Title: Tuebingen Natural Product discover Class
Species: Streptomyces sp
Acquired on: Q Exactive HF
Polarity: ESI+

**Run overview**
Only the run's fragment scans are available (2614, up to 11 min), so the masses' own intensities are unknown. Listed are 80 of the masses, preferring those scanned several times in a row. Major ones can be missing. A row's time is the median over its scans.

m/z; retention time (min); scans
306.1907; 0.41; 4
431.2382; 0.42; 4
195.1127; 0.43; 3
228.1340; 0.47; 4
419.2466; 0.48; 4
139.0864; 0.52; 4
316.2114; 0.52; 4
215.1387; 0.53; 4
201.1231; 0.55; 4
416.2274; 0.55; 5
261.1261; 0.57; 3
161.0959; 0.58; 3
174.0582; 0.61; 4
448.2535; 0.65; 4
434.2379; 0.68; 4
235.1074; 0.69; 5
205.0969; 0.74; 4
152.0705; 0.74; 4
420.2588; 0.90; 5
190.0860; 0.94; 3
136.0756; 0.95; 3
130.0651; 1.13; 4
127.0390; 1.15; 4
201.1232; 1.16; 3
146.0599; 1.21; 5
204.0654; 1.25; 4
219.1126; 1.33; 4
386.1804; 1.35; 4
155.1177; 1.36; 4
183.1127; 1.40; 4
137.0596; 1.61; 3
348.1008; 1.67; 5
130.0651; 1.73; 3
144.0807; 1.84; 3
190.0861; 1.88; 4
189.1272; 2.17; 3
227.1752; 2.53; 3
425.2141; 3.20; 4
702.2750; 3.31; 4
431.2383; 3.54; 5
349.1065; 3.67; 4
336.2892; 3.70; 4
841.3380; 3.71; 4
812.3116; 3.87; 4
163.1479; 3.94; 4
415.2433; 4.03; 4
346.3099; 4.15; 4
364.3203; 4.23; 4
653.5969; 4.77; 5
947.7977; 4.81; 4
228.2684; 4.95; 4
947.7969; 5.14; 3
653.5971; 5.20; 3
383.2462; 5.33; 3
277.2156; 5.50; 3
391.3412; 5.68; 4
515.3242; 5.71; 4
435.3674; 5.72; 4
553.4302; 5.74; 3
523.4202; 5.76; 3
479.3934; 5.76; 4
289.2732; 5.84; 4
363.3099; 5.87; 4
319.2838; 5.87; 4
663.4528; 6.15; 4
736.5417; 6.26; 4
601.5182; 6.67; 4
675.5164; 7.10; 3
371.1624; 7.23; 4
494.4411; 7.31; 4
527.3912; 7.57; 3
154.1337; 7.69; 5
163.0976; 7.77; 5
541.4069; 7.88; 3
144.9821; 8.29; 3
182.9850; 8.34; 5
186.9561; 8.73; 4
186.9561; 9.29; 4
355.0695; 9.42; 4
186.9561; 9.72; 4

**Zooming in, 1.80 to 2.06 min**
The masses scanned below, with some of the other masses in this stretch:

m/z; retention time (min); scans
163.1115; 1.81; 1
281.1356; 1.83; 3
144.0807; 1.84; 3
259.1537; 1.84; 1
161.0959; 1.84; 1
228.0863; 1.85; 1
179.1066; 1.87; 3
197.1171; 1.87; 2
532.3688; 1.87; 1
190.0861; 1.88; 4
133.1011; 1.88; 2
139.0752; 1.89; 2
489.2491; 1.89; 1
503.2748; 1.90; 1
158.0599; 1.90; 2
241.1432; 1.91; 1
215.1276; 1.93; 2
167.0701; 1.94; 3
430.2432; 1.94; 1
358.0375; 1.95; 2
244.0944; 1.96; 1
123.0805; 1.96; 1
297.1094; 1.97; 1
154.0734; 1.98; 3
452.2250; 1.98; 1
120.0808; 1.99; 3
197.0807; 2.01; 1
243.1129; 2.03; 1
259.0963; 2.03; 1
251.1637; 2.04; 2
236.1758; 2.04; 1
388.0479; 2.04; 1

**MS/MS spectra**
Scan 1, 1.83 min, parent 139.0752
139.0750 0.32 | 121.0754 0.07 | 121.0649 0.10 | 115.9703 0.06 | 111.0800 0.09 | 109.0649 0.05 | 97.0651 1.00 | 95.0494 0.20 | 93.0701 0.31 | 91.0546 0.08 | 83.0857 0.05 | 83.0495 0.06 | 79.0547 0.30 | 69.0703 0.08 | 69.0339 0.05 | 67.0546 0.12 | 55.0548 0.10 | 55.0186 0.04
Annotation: Assigned ions: 97.0651 C6H9O+, 95.0494 C6H7O+, 93.0701 C7H9+, 79.0547 C6H7+, 67.0546 C5H7+, 55.0548 C4H7+. The ion is C8H11O2+.

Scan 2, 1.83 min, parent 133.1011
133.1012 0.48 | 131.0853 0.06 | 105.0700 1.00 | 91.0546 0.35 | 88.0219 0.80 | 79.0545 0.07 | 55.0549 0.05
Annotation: Precursor loses C2H4 to 105.0700, C3H6 to 91.0546. Likely formula C10H14O ([M+H-H2O]+, ion C10H13+). A better scan would help confirm this.

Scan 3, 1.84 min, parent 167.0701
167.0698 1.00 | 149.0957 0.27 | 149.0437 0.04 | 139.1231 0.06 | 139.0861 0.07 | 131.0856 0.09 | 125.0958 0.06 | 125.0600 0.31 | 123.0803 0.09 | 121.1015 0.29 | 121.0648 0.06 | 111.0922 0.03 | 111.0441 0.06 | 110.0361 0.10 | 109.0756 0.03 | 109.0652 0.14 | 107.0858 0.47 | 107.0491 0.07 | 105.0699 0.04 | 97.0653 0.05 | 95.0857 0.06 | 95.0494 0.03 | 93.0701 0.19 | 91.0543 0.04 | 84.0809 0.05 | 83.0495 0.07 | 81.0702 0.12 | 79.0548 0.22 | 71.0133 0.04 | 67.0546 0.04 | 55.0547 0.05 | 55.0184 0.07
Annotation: Precursor loses C2H2O to 125.0600, CO2 to 123.0803, C2H2O3 to 93.0701, C3H2O3 to 81.0702. Fragments with one fitting formula: 125.0600 C7H9O2+, 109.0652 C7H9O+, 107.0858 C8H11+, 93.0701 C7H9+, 81.0702 C6H9+.

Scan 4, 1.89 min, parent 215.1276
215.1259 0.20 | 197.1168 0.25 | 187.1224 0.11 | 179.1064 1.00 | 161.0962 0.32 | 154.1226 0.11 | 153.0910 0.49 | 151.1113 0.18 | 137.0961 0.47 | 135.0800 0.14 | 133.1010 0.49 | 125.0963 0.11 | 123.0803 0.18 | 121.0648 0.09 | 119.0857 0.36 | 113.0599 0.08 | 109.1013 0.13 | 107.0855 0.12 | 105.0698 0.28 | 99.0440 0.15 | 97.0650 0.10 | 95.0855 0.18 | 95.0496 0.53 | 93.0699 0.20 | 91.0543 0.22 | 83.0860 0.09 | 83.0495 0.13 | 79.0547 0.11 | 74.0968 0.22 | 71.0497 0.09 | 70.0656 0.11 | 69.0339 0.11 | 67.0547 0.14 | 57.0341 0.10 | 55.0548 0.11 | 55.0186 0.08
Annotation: Precursor loses H2O to 197.1168, 2 H2O to 179.1064, 3 H2O to 161.0962, CH2O2 + H2O to 151.1113. Fragments with one fitting formula: 153.0910 C9H13O2+, 137.0961 C9H13O+, 95.0496 C6H7O+, 93.0699 C7H9+, 74.0968 C4H12N+.

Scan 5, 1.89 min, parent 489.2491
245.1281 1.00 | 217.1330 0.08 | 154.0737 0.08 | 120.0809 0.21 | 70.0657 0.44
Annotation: Peaks explained: 245.1281 C14H17N2O2+, 120.0809 C8H10N+, 70.0657 C4H8N+. The ion is C28H33N4O4+. Likely class: Carboxylic acids and derivatives.

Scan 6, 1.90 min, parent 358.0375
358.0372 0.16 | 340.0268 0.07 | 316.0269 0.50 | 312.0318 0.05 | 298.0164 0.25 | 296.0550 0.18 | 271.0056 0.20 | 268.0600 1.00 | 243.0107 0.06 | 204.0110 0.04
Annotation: Precursor loses C2H2O to 316.0269, C2H4O2 to 298.0164. Candidate ion formulas, none certain: C17H12NO6S+ 0.61. The first would be C17H11NO6S as [M+H]+.

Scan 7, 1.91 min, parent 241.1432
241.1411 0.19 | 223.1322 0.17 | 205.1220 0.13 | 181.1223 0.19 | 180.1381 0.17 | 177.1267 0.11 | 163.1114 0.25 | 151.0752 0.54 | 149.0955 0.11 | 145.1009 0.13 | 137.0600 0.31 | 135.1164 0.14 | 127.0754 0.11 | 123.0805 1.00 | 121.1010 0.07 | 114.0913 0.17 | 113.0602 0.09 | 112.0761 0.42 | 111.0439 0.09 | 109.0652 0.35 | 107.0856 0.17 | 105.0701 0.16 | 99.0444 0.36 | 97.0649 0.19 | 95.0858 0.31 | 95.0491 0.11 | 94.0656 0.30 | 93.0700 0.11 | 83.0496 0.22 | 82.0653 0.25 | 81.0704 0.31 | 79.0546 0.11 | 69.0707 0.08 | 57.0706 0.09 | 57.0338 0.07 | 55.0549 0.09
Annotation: Precursor loses H2O to 223.1322, 2 H2O to 205.1220, C2H4O2 to 181.1223, C6H10O4 to 95.0858. Assigned ions: 151.0752 C9H11O2+, 137.0600 C8H9O2+, 123.0805 C8H11O+, 109.0652 C7H9O+, 99.0444 C5H7O2+, 95.0858 C7H11+. Likely formula C13H20O4 ([M+H]+, ion C13H21O4+).

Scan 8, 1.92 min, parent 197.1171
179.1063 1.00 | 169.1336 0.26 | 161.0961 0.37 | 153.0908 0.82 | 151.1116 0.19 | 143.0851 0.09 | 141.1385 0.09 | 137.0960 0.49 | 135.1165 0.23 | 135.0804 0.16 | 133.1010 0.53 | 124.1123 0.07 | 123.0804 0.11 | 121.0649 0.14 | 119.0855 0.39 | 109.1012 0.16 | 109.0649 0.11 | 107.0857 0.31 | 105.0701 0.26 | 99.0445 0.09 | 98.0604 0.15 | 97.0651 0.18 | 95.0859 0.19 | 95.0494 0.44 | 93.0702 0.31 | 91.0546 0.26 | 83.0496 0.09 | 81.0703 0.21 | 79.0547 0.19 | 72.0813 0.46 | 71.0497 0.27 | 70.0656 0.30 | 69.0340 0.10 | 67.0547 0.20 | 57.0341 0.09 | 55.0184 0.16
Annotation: Precursor loses H2O to 179.1063, 2 H2O to 161.0961, C2H4O2 to 137.0960, CH2O2 + H2O to 133.1010. Fragments with one fitting formula: 137.0960 C9H13O+, 133.1010 C10H13+, 119.0855 C9H11+, 95.0494 C6H7O+, 72.0813 C4H10N+.

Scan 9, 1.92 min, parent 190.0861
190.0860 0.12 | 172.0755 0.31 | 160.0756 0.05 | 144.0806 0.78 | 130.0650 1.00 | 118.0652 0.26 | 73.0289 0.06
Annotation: Assigned product ions: 172.0755 C11H10NO+, 144.0806 C10H10N+, 130.0650 C9H8N+. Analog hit: Indolelactic acid | O=C(O)C(O)Cc1c[nH]c2ccccc12 | [M+H]+ | delta -15.9949 | -O. (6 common, 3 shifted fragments) So [M+H]+ of C11H11NO2. The scaffold is a hypothesis.

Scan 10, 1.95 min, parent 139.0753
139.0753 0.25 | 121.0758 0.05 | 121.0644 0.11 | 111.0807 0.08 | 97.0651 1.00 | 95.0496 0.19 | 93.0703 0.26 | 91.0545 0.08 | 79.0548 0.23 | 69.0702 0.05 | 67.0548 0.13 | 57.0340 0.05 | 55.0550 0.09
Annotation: Assigned product ions: 97.0651 C6H9O+, 93.0703 C7H9+. Likely formula C8H10O2 ([M+H]+, ion C8H11O2+).

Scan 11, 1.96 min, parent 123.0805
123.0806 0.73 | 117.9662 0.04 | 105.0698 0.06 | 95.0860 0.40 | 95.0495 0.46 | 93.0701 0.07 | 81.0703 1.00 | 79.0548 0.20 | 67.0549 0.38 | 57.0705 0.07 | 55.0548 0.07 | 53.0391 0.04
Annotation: Assigned product ions: 95.0860 C7H11+, 95.0495 C6H7O+, 81.0703 C6H9+, 67.0549 C5H7+. Likely formula C8H10O ([M+H]+, ion C8H11O+).
Candidates for C8H10O [M+H]+, with the chance of each: 4-Ethylphenol, CCc1ccc(O)cc1: 18%; 2-Ethylphenol, CCc1ccccc1O: 5%; 3-Ethylphenol, CCc1cccc(O)c1: 5%; not listed: 72%

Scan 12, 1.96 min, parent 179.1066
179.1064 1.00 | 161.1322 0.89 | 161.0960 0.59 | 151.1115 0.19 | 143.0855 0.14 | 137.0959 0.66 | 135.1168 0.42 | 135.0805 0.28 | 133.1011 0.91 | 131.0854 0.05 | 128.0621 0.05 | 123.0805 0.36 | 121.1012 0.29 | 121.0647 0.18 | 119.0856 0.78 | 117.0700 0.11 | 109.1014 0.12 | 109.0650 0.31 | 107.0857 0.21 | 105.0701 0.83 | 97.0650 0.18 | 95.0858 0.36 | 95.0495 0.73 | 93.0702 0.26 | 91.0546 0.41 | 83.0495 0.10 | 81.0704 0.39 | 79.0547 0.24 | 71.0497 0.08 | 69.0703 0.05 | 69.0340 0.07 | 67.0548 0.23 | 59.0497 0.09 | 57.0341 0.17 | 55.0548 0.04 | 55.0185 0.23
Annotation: Fragments: 133.1011 C10H13+, 119.0856 C9H11+, 105.0701 C8H9+, 95.0495 C6H7O+. The ion is C11H15O2+.

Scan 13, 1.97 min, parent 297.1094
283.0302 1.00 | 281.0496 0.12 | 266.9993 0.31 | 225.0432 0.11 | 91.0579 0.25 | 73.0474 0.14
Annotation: Likely siloxane background ion.

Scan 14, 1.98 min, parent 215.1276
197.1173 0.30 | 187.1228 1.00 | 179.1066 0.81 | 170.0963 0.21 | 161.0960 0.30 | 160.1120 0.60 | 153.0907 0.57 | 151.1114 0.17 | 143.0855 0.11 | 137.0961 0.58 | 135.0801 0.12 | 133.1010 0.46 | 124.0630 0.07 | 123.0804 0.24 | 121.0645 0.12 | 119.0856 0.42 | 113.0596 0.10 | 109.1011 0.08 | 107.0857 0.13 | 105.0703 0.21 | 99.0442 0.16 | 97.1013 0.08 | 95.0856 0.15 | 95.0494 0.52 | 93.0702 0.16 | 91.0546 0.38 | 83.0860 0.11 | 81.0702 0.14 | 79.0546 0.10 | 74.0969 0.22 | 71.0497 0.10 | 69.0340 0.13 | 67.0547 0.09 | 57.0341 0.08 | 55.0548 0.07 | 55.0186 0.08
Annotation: Precursor loses H2O to 197.1173, 2 H2O to 179.1066, 3 H2O to 161.0960, CH2O2 + H2O to 151.1114. Fragment formulas: 179.1066 C11H15O2+, 137.0961 C9H13O+. Likely formula C11H18O4 ([M+H]+, ion C11H19O4+).

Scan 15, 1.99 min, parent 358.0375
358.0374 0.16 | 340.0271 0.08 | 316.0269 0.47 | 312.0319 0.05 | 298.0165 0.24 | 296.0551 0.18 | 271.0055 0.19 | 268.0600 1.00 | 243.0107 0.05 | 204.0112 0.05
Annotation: Precursor loses C2H2O to 316.0269, C2H4O2 to 298.0165. Candidate ion formulas, none certain: C17H12NO6S+ 0.66. The first would be C17H11NO6S as [M+H]+. Under C17H12NO6S+: peaks explained: 316.0269 C15H10NO5S+, 298.0165 C15H8NO4S+, 296.0551 C16H10NO5+, 268.0600 C15H10NO4+.

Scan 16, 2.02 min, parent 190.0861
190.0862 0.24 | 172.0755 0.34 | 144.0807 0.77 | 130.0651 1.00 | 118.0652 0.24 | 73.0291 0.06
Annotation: Fragment formulas: 172.0755 C11H10NO+, 144.0807 C10H10N+, 130.0651 C9H8N+, 118.0652 C8H8N+. Level 3: related to the [M+H]+ ion of Indolelactic acid, O=C(O)C(O)Cc1c[nH]c2ccccc12, with -O (-15.9949 Da). 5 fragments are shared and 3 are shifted. Ion C11H12NO2+, neutral C11H11NO2. The link is tentative.

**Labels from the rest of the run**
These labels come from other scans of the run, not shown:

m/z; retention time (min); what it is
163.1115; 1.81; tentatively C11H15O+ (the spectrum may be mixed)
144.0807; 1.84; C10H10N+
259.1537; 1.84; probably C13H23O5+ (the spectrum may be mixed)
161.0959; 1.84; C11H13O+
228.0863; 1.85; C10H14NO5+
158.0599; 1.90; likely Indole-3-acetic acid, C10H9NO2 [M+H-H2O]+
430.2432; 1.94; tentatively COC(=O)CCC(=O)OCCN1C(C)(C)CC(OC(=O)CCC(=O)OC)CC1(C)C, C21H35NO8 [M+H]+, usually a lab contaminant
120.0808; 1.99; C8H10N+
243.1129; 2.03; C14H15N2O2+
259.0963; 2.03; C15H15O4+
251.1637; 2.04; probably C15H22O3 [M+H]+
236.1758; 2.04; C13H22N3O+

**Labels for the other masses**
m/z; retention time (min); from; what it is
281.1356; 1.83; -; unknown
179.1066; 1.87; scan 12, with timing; probably [M+H-2H2O]+ of the molecule that gives 215.1276 (C11H18O4)
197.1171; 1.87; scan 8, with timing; probably [M+H-H2O]+ of the molecule that gives 215.1276 (C11H18O4)
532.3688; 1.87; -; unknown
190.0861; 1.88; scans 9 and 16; probably C11H11NO2 [M+H]+
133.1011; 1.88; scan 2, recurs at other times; probably C10H14O [M+H-H2O]+ (perhaps background, or a peak's tail)
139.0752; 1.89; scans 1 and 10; probably C8H10O2 [M+H]+
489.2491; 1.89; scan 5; C28H33N4O4+
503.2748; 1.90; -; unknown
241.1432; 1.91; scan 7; probably C13H20O4 [M+H]+
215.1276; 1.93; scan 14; probably C11H18O4 [M+H]+
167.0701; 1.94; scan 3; unknown
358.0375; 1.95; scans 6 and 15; unknown
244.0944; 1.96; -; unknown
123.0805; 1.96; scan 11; probably C8H10O [M+H]+
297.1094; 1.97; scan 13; probably a siloxane background ion
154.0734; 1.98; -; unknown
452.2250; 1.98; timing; probably [M+Na]+ of the molecule that gives 430.2432 (C21H35NO8), usually a lab contaminant
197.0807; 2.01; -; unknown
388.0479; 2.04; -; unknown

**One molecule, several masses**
- At 1.93 min, 3 masses probably come from one molecule, C11H18O4: 215.1276 [M+H]+, 197.1171 [M+H-H2O]+ and 179.1066 [M+H-2H2O]+.
- At 1.94 min, 2 masses probably come from one molecule, tentatively COC(=O)CCC(=O)OCCN1C(C)(C)CC(OC(=O)CCC(=O)OC)CC1(C)C (C21H35NO8), usually a lab contaminant: 430.2432 [M+H]+ and 452.2250 [M+Na]+.